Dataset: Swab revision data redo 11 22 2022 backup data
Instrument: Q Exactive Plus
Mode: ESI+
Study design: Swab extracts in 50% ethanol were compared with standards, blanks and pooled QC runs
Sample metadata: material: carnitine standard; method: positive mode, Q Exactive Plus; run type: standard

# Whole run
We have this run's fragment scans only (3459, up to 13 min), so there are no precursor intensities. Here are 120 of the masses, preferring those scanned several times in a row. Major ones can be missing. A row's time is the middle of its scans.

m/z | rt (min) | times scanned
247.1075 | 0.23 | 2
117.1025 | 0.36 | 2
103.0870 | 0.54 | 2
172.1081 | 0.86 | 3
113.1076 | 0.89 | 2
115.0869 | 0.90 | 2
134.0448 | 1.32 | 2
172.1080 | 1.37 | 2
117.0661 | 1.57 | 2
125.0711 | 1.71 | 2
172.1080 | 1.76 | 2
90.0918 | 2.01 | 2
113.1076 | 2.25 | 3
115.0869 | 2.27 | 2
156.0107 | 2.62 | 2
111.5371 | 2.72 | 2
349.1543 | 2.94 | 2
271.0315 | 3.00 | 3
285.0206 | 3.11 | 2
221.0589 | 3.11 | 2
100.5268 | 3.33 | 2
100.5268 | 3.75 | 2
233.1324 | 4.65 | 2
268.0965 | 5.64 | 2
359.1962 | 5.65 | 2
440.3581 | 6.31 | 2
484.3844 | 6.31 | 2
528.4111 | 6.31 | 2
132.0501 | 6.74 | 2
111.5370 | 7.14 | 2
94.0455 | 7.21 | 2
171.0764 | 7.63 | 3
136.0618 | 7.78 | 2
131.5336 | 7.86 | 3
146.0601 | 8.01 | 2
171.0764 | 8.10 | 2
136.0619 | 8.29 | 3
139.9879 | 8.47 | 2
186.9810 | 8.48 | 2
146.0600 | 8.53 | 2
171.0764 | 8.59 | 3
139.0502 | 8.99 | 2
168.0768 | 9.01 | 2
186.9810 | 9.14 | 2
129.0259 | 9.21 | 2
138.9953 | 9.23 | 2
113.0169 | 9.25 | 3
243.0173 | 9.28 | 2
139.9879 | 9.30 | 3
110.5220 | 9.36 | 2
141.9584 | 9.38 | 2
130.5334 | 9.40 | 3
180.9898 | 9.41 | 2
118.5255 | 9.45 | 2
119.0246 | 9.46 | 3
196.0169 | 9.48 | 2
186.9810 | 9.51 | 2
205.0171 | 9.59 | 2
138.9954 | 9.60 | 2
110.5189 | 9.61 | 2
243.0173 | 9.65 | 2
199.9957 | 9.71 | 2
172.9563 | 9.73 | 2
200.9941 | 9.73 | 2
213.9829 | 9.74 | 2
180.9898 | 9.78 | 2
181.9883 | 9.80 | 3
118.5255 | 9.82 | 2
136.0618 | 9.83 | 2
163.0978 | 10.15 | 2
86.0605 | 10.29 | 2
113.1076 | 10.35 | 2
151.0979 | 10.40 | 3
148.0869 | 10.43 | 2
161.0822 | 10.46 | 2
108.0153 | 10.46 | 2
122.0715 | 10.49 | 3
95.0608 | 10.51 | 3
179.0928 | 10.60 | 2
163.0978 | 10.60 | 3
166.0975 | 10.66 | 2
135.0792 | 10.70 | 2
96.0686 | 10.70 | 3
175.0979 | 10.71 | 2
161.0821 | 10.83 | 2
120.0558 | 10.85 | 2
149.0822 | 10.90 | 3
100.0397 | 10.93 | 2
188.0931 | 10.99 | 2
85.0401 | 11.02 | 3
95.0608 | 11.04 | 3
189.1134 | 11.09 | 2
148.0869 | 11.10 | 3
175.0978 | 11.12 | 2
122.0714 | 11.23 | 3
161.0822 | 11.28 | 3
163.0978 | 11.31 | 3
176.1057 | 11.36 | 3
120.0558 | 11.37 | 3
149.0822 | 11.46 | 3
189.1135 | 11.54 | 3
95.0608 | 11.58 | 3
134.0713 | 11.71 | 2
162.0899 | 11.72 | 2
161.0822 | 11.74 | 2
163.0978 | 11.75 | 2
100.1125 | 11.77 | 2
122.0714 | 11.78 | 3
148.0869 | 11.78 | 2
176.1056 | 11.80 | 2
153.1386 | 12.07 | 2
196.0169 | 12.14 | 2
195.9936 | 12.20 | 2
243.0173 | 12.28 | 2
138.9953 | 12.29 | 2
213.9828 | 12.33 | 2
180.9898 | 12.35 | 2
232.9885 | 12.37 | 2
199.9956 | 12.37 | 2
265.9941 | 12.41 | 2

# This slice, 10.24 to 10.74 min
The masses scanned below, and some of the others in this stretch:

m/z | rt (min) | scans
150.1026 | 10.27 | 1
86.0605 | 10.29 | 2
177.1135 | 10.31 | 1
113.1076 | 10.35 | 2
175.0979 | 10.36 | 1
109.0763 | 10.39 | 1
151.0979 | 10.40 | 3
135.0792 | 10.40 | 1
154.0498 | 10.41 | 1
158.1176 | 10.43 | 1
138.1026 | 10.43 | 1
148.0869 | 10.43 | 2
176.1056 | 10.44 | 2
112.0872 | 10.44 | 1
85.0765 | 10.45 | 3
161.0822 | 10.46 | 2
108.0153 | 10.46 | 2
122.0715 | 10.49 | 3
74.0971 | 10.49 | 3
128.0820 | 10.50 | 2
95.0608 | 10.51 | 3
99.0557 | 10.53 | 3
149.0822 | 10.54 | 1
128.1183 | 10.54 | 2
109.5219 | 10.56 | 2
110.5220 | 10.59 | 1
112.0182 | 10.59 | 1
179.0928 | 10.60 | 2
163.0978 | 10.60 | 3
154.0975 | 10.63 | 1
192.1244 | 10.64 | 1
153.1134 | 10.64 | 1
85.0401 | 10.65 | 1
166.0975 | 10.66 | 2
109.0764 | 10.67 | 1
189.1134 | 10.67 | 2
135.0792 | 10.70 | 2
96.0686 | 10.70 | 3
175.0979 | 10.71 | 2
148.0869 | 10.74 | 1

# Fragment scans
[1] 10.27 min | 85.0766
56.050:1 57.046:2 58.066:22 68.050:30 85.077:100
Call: Likely formula C4H8N2 ([M+H]+, ion C4H9N2+). (p = 0.71).
Structure candidates for C4H8N2 [M+H]+, most likely first: 4-aminobutanenitrile, N#CCCCN 0.06; 2-methylpropane-1,3-diimine, CC(C=N)C=N 0.04; not listed 0.90
Assigned peaks: m/z 57.046 C2H5N2+; m/z 58.066 C3H8N+; m/z 68.050 C4H6N+; m/z 85.077 C4H9N2+ precursor

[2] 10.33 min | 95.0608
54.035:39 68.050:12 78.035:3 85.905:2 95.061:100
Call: The ion is C5H7N2+. (p = 1.00).
Assigned peaks: m/z 54.035 C3H4N+; m/z 68.050 C4H6N+; m/z 78.035 C5H4N+; m/z 95.061 C5H7N2+ precursor

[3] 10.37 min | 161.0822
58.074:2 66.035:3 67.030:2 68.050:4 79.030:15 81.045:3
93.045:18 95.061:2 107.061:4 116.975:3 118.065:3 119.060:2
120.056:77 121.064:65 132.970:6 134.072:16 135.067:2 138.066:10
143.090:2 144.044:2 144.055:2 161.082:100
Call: The ion is C8H9N4+. (p = 1.00).
Assigned peaks: m/z 68.050 C4H6N+; m/z 79.030 C4H3N2+; m/z 81.045 C4H5N2+; m/z 93.045 C5H5N2+; m/z 107.061 C6H7N2+; m/z 120.056 C6H6N3+; m/z 121.064 C6H7N3+•; m/z 134.072 C7H8N3+; m/z 161.082 C8H9N4+ precursor

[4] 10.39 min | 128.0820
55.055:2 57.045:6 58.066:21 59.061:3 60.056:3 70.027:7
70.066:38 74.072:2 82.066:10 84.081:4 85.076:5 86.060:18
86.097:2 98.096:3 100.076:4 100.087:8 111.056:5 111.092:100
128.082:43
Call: Ion formula probably C5H10N3O+.

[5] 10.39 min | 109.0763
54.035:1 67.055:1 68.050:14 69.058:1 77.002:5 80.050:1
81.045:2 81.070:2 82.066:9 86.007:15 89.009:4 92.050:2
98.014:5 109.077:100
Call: The ion is C6H9N2+. Possibly formed in the source.

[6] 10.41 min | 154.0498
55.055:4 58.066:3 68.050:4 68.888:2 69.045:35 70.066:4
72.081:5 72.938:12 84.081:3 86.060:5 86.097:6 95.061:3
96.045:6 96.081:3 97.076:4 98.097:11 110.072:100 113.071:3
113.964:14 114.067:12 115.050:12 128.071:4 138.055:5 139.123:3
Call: Ion formula probably C7H8NO3+. Much of the strong signal is not assigned to this ion.

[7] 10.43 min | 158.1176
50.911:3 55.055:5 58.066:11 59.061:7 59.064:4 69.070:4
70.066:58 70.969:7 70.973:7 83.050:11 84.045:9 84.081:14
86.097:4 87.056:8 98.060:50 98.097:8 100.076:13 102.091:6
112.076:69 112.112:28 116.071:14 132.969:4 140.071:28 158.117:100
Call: Likely formula C8H15NO2 ([M+H]+, ion C8H16NO2+). (p = 0.95).
Structure candidates for C8H15NO2 [M+H]+, most likely first: N-(3-hydroxypropyl)-3-methylbut-2-enamide, CC(C)=CC(=O)NCCCO 0.10; N-(3-hydroxypropyl)pent-4-enamide, C=CCCC(=O)NCCCO 0.06; N-(3-hydroxypropyl)-2-methylbut-2-enamide, CC=C(C)C(=O)NCCCO 0.05; 2-(cyclopropylamino)pentanoic acid, CCCC(NC1CC1)C(=O)O 0.04; N-(3-hydroxypropyl)cyclobutanecarboxamide, O=C(NCCCO)C1CCC1 0.03; not listed 0.72
Assigned peaks: m/z 55.055 C4H7+; m/z 58.066 C3H8N+; m/z 69.070 C5H9+; m/z 70.066 C4H8N+; m/z 83.050 C5H7O+; m/z 84.045 C4H6NO+; m/z 84.081 C5H10N+; m/z 86.097 C5H12N+; m/z 98.060 C5H8NO+; m/z 98.097 C6H12N+; m/z 100.076 C5H10NO+; m/z 102.091 C5H12NO+; m/z 112.076 C6H10NO+; m/z 112.112 C7H14N+; m/z 116.071 C5H10NO2+; m/z 158.117 C8H16NO2+ precursor

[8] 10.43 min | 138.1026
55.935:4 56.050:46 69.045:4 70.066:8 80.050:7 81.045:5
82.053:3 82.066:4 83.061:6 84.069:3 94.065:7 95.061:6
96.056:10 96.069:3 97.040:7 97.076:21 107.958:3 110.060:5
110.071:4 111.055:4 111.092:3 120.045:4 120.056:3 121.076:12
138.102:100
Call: The ion is C7H12N3+. (p = 1.00).
Assigned peaks: m/z 56.050 C3H6N+; m/z 69.045 C3H5N2+; m/z 70.066 C4H8N+; m/z 80.050 C5H6N+; m/z 81.045 C4H5N2+; m/z 82.066 C5H8N+; m/z 83.061 C4H7N2+; m/z 94.065 C6H8N+; m/z 95.061 C5H7N2+; m/z 96.056 C4H6N3+; m/z 97.076 C5H9N2+; m/z 110.071 C5H8N3+; m/z 111.092 C6H11N2+; m/z 121.076 C7H9N2+; m/z 138.102 C7H12N3+ precursor

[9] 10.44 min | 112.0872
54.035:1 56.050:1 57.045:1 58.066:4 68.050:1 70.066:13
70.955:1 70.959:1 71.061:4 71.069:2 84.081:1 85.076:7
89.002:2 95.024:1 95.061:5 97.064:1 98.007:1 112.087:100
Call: Likely formula C5H9N3 ([M+H]+, ion C5H10N3+). (p = 0.95).
Assigned peaks: m/z 54.035 C3H4N+; m/z 56.050 C3H6N+; m/z 57.045 C2H5N2+; m/z 58.066 C3H8N+; m/z 68.050 C4H6N+; m/z 70.066 C4H8N+; m/z 71.061 C3H7N2+; m/z 85.076 C4H9N2+; m/z 95.061 C5H7N2+; m/z 112.087 C5H10N3+ precursor

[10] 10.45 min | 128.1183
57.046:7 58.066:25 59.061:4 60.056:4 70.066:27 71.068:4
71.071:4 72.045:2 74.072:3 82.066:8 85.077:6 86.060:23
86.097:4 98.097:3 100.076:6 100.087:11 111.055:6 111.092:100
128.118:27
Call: The ion is C6H14N3+. (p = 1.00).
Structure candidates for C6H13N3 [M+H]+, most likely first: 3-(3-aminopropylamino)propanenitrile, N#CCCNCCCN 0.10; (2-methyl-1,4,5,6-tetrahydropyrimidin-6-yl)methanamine, CC1=NCCC(CN)N1 0.06; not listed 0.84
Assigned peaks: m/z 57.046 C2H5N2+; m/z 58.066 C3H8N+; m/z 70.066 C4H8N+; m/z 82.066 C5H8N+; m/z 85.077 C4H9N2+; m/z 86.097 C5H12N+; m/z 100.087 C4H10N3+; m/z 111.092 C6H11N2+; m/z 128.118 C6H14N3+ precursor

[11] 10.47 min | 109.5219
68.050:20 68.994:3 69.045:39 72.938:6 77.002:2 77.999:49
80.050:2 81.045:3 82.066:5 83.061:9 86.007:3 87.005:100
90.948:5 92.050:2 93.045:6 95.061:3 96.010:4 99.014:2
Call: Unknown.

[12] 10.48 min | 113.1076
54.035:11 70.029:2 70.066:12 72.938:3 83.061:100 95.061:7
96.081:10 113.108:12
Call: Likely formula C6H12N2 ([M+H]+, ion C6H13N2+). (p = 0.95).
Assigned peaks: m/z 54.035 C3H4N+; m/z 70.066 C4H8N+; m/z 83.061 C4H7N2+; m/z 96.081 C6H10N+; m/z 113.108 C6H13N2+ precursor

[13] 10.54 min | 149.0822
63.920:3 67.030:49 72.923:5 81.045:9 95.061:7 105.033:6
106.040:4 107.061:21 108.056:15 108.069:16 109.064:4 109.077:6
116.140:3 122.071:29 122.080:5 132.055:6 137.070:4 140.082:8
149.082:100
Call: The ion is C7H9N4+. (p = 1.00).
Assigned peaks: m/z 67.030 C3H3N2+; m/z 81.045 C4H5N2+; m/z 95.061 C5H7N2+; m/z 105.033 C5H3N3+•; m/z 106.040 C5H4N3+; m/z 107.061 C6H7N2+; m/z 108.056 C5H6N3+; m/z 108.069 C6H8N2+•; m/z 109.077 C6H9N2+; m/z 122.071 C6H8N3+; m/z 132.055 C7H6N3+; m/z 149.082 C7H9N4+ precursor

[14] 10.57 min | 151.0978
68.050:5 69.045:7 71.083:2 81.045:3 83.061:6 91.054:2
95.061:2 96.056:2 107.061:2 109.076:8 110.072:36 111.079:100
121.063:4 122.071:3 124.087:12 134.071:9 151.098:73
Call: The ion is C7H11N4+. (p = 0.99).
Assigned peaks: m/z 68.050 C4H6N+; m/z 69.045 C3H5N2+; m/z 83.061 C4H7N2+; m/z 109.076 C6H9N2+; m/z 110.072 C5H8N3+; m/z 124.087 C6H10N3+; m/z 134.071 C7H8N3+; m/z 151.098 C7H11N4+ precursor

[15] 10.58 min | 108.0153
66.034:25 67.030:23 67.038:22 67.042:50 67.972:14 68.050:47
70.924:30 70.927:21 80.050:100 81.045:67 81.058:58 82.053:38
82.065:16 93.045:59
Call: Not annotated.

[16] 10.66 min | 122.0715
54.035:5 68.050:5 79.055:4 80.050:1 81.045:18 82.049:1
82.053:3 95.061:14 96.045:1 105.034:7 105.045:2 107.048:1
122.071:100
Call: The ion is C6H8N3+. (p = 1.00).
Assigned peaks: m/z 54.035 C3H4N+; m/z 68.050 C4H6N+; m/z 80.050 C5H6N+; m/z 81.045 C4H5N2+; m/z 95.061 C5H7N2+; m/z 105.045 C6H5N2+; m/z 122.071 C6H8N3+ precursor

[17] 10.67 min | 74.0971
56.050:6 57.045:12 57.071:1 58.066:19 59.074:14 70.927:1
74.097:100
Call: Ion formula probably C4H12N+. (p = 0.83). Likely class: Organonitrogen compounds.
Assigned peaks: m/z 58.066 C3H8N+; m/z 74.097 C4H12N+ precursor

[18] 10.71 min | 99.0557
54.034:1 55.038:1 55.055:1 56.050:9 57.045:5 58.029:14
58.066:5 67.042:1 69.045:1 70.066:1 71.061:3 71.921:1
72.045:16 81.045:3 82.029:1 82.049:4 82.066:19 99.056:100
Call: The ion is C4H7N2O+. (p = 0.99).
Assigned peaks: m/z 56.050 C3H6N+; m/z 57.045 C2H5N2+; m/z 58.029 C2H4NO+; m/z 71.061 C3H7N2+; m/z 72.045 C3H6NO+; m/z 81.045 C4H5N2+; m/z 82.029 C4H4NO+; m/z 99.056 C4H7N2O+ precursor

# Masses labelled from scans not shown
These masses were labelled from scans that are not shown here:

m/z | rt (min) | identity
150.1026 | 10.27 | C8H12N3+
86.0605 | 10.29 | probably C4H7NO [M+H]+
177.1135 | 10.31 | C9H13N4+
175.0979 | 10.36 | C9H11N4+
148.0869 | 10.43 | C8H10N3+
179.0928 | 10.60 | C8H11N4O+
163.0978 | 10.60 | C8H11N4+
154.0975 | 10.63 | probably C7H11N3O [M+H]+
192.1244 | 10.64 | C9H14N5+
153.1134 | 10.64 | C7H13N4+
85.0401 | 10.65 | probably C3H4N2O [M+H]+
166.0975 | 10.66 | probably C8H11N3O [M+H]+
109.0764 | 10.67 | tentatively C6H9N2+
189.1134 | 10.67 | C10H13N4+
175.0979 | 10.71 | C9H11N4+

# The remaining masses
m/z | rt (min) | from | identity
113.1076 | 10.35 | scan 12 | probably C6H12N2 [M+H]+
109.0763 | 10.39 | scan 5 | probably C6H9N2+
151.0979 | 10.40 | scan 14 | C7H11N4+
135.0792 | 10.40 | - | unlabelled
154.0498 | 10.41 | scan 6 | tentatively C7H8NO3+ (the spectrum may be mixed)
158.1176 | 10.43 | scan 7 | probably C8H15NO2 [M+H]+
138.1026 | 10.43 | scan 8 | C7H12N3+
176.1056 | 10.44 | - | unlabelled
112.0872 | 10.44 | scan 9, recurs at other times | probably C5H9N3 [M+H]+ (perhaps background, or a peak's tail)
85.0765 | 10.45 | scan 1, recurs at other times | probably C4H8N2 [M+H]+ (perhaps background, or a peak's tail)
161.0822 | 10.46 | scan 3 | C8H9N4+
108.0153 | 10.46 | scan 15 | unlabelled
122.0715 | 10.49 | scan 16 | C6H8N3+
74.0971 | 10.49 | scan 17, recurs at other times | tentatively C4H12N+ (perhaps background, or a peak's tail)
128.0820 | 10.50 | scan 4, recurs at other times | tentatively C5H10N3O+ (perhaps background, or a peak's tail)
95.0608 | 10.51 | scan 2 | C5H7N2+
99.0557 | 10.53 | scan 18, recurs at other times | C4H7N2O+ (perhaps background, or a peak's tail)
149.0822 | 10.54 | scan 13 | C7H9N4+
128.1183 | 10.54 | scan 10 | C6H14N3+
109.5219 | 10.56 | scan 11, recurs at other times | unlabelled (perhaps background, or a peak's tail)
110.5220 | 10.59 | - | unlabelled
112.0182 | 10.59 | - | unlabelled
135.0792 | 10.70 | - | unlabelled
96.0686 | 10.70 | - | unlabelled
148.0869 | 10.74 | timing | probably [M+H-H2O]+ of the molecule that gives 166.0975 (C8H11N3O)

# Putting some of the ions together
- At 10.66 min, 2 masses probably come from one molecule, C8H11N3O: 166.0975 [M+H]+ and 148.0869 [M+H-H2O]+.